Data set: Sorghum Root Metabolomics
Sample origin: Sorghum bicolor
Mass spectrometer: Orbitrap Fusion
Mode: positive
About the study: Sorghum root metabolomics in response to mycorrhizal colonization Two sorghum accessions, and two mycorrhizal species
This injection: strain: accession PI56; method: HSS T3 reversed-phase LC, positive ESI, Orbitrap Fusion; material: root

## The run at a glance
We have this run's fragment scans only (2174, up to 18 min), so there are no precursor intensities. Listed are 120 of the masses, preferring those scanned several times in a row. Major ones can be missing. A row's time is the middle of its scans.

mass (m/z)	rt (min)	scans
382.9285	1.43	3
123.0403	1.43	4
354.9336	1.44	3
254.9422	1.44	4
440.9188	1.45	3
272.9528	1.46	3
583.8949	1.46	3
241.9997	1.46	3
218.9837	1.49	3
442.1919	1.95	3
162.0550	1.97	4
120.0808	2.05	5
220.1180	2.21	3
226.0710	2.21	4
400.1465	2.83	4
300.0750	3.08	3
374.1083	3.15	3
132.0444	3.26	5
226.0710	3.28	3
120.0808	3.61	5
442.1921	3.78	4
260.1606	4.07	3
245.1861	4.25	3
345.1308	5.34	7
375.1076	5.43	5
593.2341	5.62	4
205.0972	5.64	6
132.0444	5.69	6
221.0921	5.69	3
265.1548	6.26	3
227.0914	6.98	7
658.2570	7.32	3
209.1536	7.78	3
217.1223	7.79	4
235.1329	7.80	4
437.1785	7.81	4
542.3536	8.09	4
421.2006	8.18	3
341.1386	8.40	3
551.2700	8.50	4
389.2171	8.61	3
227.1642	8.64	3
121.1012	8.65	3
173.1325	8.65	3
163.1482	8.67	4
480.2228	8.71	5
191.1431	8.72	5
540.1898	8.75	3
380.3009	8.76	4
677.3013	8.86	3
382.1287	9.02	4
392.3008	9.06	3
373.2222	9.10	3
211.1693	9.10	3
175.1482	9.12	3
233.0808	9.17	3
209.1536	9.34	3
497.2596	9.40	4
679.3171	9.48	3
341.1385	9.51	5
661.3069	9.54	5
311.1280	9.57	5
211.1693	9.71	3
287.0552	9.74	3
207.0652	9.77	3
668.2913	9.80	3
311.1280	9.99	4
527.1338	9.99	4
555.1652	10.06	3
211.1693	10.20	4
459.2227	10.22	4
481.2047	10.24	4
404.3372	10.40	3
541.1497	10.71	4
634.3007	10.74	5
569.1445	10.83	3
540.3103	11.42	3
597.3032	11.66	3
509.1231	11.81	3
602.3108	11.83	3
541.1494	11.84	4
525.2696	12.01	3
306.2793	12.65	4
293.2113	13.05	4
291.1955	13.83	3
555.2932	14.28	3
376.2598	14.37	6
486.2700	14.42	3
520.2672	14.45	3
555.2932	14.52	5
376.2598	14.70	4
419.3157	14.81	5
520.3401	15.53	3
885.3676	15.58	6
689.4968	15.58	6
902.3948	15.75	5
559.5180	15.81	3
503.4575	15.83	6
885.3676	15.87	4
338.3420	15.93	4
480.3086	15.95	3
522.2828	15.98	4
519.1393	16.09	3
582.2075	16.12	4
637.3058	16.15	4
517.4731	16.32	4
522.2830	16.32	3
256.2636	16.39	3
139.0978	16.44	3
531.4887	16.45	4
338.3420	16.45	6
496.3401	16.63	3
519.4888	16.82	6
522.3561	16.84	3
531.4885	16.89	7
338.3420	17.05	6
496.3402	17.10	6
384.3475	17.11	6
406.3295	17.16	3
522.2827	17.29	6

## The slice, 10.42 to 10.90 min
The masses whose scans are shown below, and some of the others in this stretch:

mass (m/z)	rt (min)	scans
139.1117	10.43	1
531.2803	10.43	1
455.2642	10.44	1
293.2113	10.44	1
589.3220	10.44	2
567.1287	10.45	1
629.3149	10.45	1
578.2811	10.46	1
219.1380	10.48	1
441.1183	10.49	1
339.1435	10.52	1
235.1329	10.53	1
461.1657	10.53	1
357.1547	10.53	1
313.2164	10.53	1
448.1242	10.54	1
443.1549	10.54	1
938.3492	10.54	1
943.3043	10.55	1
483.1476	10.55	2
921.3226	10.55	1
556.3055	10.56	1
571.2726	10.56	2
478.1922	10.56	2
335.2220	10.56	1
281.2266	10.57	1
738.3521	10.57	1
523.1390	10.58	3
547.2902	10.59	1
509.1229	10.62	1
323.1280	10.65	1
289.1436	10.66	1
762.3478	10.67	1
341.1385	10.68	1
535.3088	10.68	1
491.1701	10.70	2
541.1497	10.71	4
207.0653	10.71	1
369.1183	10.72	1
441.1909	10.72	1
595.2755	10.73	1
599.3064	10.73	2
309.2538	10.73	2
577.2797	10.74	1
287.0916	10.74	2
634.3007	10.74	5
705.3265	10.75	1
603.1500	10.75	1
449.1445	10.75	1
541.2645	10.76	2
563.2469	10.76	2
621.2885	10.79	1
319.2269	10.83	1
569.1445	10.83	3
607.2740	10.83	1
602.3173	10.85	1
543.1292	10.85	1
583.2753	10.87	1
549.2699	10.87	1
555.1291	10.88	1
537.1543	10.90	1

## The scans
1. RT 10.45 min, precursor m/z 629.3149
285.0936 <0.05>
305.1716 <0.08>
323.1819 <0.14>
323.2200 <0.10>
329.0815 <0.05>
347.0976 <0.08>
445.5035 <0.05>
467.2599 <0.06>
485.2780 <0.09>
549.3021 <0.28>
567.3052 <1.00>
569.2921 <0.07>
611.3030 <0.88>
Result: Neutral losses: H2O to 611.3030. Ion C29H50NaO13+, likely [M+Na]+ of C29H50O13; structure open. Estimated probability 0.86.

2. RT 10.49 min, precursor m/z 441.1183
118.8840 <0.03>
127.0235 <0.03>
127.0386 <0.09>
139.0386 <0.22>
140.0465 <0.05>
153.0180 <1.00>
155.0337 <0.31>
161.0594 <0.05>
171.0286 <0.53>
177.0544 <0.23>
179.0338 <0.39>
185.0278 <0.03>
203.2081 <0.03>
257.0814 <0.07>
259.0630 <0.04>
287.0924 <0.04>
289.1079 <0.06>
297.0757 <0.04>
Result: Ion C23H21O9+, likely [M+H]+ of C23H20O9; structure open. Estimated probability 0.87.

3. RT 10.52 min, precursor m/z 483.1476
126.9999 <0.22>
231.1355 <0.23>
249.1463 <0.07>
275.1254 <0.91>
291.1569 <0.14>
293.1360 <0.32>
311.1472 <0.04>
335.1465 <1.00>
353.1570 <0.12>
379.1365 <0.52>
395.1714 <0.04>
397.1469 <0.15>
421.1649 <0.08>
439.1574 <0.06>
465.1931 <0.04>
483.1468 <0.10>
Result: Ion C20H28NaO12+, likely [M+Na]+ of C20H28O12; structure open.

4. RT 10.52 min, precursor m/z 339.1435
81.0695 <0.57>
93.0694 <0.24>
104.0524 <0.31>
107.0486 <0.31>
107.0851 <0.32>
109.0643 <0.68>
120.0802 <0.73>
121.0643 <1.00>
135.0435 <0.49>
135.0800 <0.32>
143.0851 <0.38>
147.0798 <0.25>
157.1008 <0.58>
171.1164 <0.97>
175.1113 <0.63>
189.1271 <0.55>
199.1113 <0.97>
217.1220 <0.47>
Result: Low-mass fragments fit 171.1164 C13H15+, 157.1008 C12H13+, 121.0643 C8H9O+, 120.0802 C8H10N+, 109.0643 C7H9O+. Often a marker: 120.0802 (phenylalanine immonium); isomers are possible. Tentative formulas, best first: C17H23O7+, score 0.45. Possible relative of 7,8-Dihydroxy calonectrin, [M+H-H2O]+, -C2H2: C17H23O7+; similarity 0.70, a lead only.

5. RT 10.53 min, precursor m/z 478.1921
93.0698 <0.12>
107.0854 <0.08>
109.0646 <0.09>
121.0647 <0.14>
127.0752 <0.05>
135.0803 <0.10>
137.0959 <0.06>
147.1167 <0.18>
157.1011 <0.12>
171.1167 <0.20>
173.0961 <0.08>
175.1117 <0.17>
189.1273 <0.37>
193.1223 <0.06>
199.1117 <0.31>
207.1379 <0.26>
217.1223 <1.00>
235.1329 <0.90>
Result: Appears at about the same time as scan 3, and the two masses fit one molecule, C20H28O12, as [M+Na]+ there and [M+NH4]+ here. The ion is then C20H32NO12+.

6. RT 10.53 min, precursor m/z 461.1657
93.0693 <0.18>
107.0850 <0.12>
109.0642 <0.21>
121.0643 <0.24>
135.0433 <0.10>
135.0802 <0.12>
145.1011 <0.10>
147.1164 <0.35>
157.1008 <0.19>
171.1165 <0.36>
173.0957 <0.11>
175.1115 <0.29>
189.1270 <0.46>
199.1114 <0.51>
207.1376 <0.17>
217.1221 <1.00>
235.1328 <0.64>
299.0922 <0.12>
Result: Comes out with scan 3, and together they fit one molecule, C20H28O12, as [M+Na]+ there and [M+H]+ here. The ion is then C20H29O12+.

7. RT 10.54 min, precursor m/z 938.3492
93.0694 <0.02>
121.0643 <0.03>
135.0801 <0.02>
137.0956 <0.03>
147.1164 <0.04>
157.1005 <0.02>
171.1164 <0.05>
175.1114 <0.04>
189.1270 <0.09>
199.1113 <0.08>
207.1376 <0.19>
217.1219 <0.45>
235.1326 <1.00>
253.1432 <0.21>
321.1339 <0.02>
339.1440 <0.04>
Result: Best ion formula, uncertain: C40H60NO24+. This ion alone may not settle the call. Estimated probability 0.69.

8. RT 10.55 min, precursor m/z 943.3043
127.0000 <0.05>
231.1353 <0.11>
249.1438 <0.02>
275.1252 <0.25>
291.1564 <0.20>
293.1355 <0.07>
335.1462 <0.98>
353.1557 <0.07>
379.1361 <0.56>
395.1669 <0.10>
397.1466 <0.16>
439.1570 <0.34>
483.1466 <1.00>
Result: Appears at about the same time as scan 3, and the two masses fit one molecule, C20H28O12, as [M+Na]+ there and [2M+Na]+ here. That would make the ion C40H56NaO24+.

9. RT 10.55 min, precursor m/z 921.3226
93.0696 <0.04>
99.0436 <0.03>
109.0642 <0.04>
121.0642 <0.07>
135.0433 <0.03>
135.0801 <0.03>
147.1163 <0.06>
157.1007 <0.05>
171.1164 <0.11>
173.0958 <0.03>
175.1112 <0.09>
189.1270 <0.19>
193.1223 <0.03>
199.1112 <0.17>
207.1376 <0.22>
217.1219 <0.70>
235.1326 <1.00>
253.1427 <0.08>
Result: Best ion formula, uncertain: C40H57O24+. This ion alone may not settle the call. Estimated probability 0.69.

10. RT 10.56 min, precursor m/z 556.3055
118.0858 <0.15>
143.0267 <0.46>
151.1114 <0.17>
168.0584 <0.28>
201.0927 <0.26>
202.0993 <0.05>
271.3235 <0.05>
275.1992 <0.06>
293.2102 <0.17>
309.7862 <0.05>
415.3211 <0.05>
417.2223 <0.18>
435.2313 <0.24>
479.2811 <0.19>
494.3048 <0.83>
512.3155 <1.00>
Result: Low-mass fragments fit 151.1114 C10H15O+, 118.0858 C5H12NO2+.

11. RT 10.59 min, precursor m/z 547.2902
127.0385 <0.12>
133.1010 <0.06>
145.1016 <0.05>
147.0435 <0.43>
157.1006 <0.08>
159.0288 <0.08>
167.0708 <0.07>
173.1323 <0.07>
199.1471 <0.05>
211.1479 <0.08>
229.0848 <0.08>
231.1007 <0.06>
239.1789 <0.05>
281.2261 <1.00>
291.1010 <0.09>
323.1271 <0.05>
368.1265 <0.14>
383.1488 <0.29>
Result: Best ion formula, uncertain: C30H43O9+. Estimated probability 0.78.

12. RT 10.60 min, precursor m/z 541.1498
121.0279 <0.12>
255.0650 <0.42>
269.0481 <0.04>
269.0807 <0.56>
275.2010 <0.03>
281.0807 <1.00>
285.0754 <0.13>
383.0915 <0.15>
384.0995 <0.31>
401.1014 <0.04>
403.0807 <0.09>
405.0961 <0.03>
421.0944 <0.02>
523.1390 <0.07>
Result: Unassigned.

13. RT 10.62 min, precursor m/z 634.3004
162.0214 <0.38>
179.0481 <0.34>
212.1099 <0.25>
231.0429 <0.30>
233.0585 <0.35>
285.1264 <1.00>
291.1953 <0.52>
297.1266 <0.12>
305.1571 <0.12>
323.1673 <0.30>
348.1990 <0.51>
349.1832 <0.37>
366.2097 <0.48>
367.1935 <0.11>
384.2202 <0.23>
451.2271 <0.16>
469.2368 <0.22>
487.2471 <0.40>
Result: Fragment formulas: 291.1953 C18H27O3+, 162.0214 C5H8NO3S+. Best ion formula, uncertain: C28H48N3O11S+. Estimated probability 0.73.

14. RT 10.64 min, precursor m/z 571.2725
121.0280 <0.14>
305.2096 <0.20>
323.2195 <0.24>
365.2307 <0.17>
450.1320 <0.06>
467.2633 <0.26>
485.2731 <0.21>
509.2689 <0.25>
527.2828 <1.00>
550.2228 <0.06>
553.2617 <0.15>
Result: Fragments: 509.2689 C25H42NaO9+, 485.2731 C25H41O9+, 467.2633 C25H39O8+, 365.2307 C21H33O5+, 323.2195 C19H31O4+, 305.2096 C19H29O3+. Best ion formula, uncertain: C26H44NaO12+. Estimated probability 0.50.

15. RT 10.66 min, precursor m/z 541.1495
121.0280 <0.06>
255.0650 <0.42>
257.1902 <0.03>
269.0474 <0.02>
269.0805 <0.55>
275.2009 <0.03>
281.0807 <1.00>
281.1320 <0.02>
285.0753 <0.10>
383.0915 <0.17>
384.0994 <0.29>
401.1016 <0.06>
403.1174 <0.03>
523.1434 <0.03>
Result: Best ion formula, uncertain: C31H25O9+. A better scan would help confirm this. Estimated probability 0.74.

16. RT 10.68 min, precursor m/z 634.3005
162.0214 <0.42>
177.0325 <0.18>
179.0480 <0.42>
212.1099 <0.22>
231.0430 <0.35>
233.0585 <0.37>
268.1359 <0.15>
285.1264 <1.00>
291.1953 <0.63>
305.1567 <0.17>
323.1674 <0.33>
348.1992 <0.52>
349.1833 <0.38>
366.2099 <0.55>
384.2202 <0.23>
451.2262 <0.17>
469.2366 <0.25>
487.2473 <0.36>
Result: Best ion formula, uncertain: C28H48N3O11S+. Estimated probability 0.73.

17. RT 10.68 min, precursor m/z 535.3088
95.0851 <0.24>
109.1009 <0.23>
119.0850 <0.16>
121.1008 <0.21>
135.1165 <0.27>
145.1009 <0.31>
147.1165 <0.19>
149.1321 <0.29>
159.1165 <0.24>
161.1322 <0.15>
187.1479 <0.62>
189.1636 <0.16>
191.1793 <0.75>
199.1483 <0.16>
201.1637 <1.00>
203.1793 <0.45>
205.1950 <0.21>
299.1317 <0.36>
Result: Low-mass fragments fit 159.1165 C12H15+, 149.1321 C11H17+, 145.1009 C11H13+, 135.1165 C10H15+, 95.0851 C7H11+.

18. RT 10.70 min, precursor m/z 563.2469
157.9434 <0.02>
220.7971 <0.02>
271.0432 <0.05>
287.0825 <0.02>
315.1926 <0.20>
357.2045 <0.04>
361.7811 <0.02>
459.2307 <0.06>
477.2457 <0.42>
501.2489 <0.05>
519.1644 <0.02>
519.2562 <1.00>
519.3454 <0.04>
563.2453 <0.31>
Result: Neutral losses: C3H2O3 to 477.2457. Ion C27H40NaO11+, likely [M+Na]+ of C27H40O11; structure open.

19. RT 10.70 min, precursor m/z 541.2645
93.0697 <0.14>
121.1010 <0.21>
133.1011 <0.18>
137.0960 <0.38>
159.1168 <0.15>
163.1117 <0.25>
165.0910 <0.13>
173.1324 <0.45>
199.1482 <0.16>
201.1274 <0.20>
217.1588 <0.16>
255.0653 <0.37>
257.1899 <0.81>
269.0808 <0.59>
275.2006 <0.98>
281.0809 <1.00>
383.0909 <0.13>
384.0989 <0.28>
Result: Comes out with scan 18, and the two masses fit one molecule, C27H40O11, as [M+Na]+ there and [M+H]+ here. That would make the ion C27H41O11+.

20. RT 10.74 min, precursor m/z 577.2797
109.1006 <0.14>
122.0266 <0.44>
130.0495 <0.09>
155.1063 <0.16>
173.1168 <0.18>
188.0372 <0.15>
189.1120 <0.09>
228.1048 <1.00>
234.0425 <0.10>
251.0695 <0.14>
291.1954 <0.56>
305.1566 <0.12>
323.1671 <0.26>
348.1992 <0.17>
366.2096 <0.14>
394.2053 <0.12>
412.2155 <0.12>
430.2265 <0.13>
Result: Low-mass fragments fit 173.1168 C9H17O3+, 155.1063 C9H15O2+, 130.0495 C5H8NO3+, 109.1006 C8H13+.

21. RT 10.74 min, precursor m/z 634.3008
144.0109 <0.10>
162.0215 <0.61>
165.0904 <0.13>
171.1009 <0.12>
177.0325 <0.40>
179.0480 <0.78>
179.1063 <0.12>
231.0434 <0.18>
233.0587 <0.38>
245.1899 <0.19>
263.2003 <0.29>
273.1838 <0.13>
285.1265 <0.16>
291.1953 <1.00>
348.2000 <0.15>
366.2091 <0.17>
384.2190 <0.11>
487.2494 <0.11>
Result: Assigned product ions: 291.1953 C18H27O3+, 162.0215 C5H8NO3S+. Ion C28H48N3O11S+, likely [M+H]+ of C28H47N3O11S; structure open. Estimated probability 0.90.

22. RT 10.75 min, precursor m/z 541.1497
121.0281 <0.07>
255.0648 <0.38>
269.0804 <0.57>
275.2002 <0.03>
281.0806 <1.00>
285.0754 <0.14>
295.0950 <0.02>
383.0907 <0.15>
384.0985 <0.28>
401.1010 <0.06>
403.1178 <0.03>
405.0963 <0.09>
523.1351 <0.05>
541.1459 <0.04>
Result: Best ion formula, uncertain: C31H25O9+. A better scan would help confirm this. Estimated probability 0.74.

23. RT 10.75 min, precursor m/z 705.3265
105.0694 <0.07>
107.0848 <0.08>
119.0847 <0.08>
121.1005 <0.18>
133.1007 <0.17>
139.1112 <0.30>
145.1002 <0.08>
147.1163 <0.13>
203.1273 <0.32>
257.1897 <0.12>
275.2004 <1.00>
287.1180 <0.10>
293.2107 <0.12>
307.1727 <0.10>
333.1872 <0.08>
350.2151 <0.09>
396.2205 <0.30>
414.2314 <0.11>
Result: Low-mass fragments fit 147.1163 C11H15+, 139.1112 C9H15O+, 133.1007 C10H13+, 121.1005 C9H13+, 119.0847 C9H11+.

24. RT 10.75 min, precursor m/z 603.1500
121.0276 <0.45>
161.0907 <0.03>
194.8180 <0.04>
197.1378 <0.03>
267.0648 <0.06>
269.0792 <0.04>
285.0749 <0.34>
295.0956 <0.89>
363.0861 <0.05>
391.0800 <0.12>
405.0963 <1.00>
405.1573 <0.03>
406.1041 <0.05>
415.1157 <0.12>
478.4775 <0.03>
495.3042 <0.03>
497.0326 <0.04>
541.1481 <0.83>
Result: Tentative formulas, best first: C32H27O12+, score 0.87. Top candidate: [M+H]+ of C32H26O12. If C32H27O12+: fragment formulas: 541.1481 C31H25O9+, 405.0963 C23H17O7+, 295.0956 C18H15O4+.

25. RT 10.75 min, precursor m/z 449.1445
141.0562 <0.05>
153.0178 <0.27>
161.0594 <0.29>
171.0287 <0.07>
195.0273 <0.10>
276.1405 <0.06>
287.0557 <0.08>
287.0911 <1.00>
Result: Neutral losses: C6H10O5 to 287.0911. Likely Isosakuranin, COc1ccc(C2CC(=O)c3c(O)cc(OC4OC(CO)C(O)C(O)C4O)cc3O2)cc1 or a close isomer (C22H24O10, [M+H]+). Estimated probability 0.89. Likely class: Flavonoids.
Candidates for C22H24O10 [M+H]+, with the chance of each: 10% Isosakuranin, COc1ccc(C2CC(=O)c3c(O)cc(OC4OC(CO)C(O)C(O)C4O)cc3O2)cc1; 90% other

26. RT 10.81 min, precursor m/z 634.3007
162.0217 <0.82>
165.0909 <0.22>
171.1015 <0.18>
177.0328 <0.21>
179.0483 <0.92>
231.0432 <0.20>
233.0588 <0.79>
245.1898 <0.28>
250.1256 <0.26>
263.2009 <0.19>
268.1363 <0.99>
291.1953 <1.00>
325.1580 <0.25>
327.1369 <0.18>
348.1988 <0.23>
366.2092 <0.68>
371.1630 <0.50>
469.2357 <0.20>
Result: Assigned ions: 371.1630 C17H27N2O5S+, 366.2092 C20H32NO3S+, 291.1953 C18H27O3+, 268.1363 C14H22NO2S+, 245.1898 C17H25O+, 162.0217 C5H8NO3S+. Ion C28H48N3O11S+, likely [M+H]+ of C28H47N3O11S; structure open. Estimated probability 0.83.

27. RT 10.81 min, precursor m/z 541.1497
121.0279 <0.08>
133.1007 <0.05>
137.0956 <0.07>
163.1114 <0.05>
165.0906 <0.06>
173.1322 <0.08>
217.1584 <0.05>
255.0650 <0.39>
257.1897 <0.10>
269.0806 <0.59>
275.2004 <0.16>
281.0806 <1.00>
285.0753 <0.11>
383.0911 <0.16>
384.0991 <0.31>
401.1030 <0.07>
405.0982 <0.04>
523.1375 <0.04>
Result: Best ion formula, uncertain: C31H25O9+. Estimated probability 0.75.

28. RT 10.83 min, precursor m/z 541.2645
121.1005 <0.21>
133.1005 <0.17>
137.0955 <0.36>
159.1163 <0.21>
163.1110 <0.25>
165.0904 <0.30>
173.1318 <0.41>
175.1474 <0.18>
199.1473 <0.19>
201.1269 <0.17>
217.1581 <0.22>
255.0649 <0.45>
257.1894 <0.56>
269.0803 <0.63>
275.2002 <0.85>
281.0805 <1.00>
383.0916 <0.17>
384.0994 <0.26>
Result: Appears at about the same time as scan 18, and the two masses fit one molecule, C27H40O11, as [M+Na]+ there and [M+H]+ here. That would make the ion C27H41O11+.

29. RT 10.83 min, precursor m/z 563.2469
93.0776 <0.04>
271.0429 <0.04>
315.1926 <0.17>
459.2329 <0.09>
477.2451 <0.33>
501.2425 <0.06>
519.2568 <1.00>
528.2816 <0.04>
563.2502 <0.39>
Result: Neutral losses: C3H2O3 to 477.2451. Assigned ions: 477.2451 C24H38NaO8+, 459.2329 C24H36NaO7+, 315.1926 C18H28NaO3+, 271.0429 C11H11O8+. Ion C27H40NaO11+, likely [M+Na]+ of C27H40O11; structure open.

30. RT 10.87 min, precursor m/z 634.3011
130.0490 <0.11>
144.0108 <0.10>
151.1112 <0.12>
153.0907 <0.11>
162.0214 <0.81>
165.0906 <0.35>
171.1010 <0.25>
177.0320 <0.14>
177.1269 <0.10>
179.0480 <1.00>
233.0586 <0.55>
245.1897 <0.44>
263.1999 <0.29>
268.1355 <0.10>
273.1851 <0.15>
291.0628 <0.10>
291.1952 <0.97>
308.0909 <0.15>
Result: Ion C28H48N3O11S+, likely [M+H]+ of C28H47N3O11S; structure open. Estimated probability 0.88. Likely class: Carboxylic acids and derivatives.

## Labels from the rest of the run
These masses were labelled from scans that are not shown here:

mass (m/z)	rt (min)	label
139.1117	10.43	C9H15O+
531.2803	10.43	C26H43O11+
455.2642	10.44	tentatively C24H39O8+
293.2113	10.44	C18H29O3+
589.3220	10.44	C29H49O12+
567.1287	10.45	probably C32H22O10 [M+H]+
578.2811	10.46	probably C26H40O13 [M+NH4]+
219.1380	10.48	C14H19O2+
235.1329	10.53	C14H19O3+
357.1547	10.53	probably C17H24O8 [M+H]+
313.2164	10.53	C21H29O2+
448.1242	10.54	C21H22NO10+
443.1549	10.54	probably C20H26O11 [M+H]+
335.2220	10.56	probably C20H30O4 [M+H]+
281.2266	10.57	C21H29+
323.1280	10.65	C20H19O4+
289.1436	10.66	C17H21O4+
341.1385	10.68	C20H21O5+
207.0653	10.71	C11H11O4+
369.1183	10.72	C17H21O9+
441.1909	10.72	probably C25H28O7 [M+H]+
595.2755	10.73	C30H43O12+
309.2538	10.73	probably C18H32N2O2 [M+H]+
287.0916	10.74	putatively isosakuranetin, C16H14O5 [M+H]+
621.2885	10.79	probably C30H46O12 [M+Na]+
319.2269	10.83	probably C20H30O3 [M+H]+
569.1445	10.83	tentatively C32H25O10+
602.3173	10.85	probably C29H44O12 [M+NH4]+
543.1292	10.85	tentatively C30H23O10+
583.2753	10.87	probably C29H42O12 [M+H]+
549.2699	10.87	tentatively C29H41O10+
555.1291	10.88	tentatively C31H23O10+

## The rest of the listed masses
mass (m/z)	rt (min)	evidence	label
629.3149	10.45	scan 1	probably C29H50O13 [M+Na]+
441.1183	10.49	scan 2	probably C23H20O9 [M+H]+
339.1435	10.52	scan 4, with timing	probably [M+H-H2O]+ of the molecule that gives 357.1547 (C17H24O8)
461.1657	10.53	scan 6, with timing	probably [M+H]+ of the molecule that gives 483.1476 (C20H28O12)
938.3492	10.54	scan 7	tentatively C40H60NO24+
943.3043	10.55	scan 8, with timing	probably [2M+Na]+ of the molecule that gives 483.1476 (C20H28O12)
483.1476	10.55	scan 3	probably C20H28O12 [M+Na]+
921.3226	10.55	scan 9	tentatively C40H57O24+
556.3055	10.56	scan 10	no label
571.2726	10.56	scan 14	tentatively C26H44NaO12+
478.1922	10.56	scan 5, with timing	probably [M+NH4]+ of the molecule that gives 483.1476 (C20H28O12)
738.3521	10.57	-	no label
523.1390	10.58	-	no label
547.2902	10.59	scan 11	tentatively C30H43O9+
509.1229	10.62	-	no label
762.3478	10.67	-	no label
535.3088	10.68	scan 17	no label
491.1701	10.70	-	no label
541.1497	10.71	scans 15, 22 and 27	tentatively C31H25O9+
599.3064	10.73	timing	probably [M+H]+ of the molecule that gives 621.2885 (C30H46O12)
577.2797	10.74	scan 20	no label
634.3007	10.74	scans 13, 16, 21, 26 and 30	probably C28H47N3O11S [M+H]+
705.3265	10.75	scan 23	no label
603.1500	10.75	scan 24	no label
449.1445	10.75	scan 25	likely Isosakuranin or an isomer, C22H24O10 [M+H]+
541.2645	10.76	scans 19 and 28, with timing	probably [M+H]+ of the molecule that gives 563.2469 (C27H40O11)
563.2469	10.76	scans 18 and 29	probably C27H40O11 [M+Na]+
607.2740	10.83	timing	probably [M+Na]+ of the molecule that gives 602.3173 (C29H44O12)
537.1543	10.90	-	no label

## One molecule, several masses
- At 10.53 min, 2 masses probably come from one molecule, C17H24O8: 357.1547 [M+H]+ and 339.1435 [M+H-H2O]+.
- At 10.55 min, 4 masses probably come from one molecule, C20H28O12: 483.1476 [M+Na]+, 461.1657 [M+H]+, 478.1922 [M+NH4]+ and 943.3043 [2M+Na]+.
- At 10.76 min, 2 masses probably come from one molecule, C27H40O11: 563.2469 [M+Na]+ and 541.2645 [M+H]+.
- At 10.79 min, 2 masses probably come from one molecule, C30H46O12: 621.2885 [M+Na]+ and 599.3064 [M+H]+.
- At 10.85 min, 2 masses probably come from one molecule, C29H44O12: 602.3173 [M+NH4]+ and 607.2740 [M+Na]+.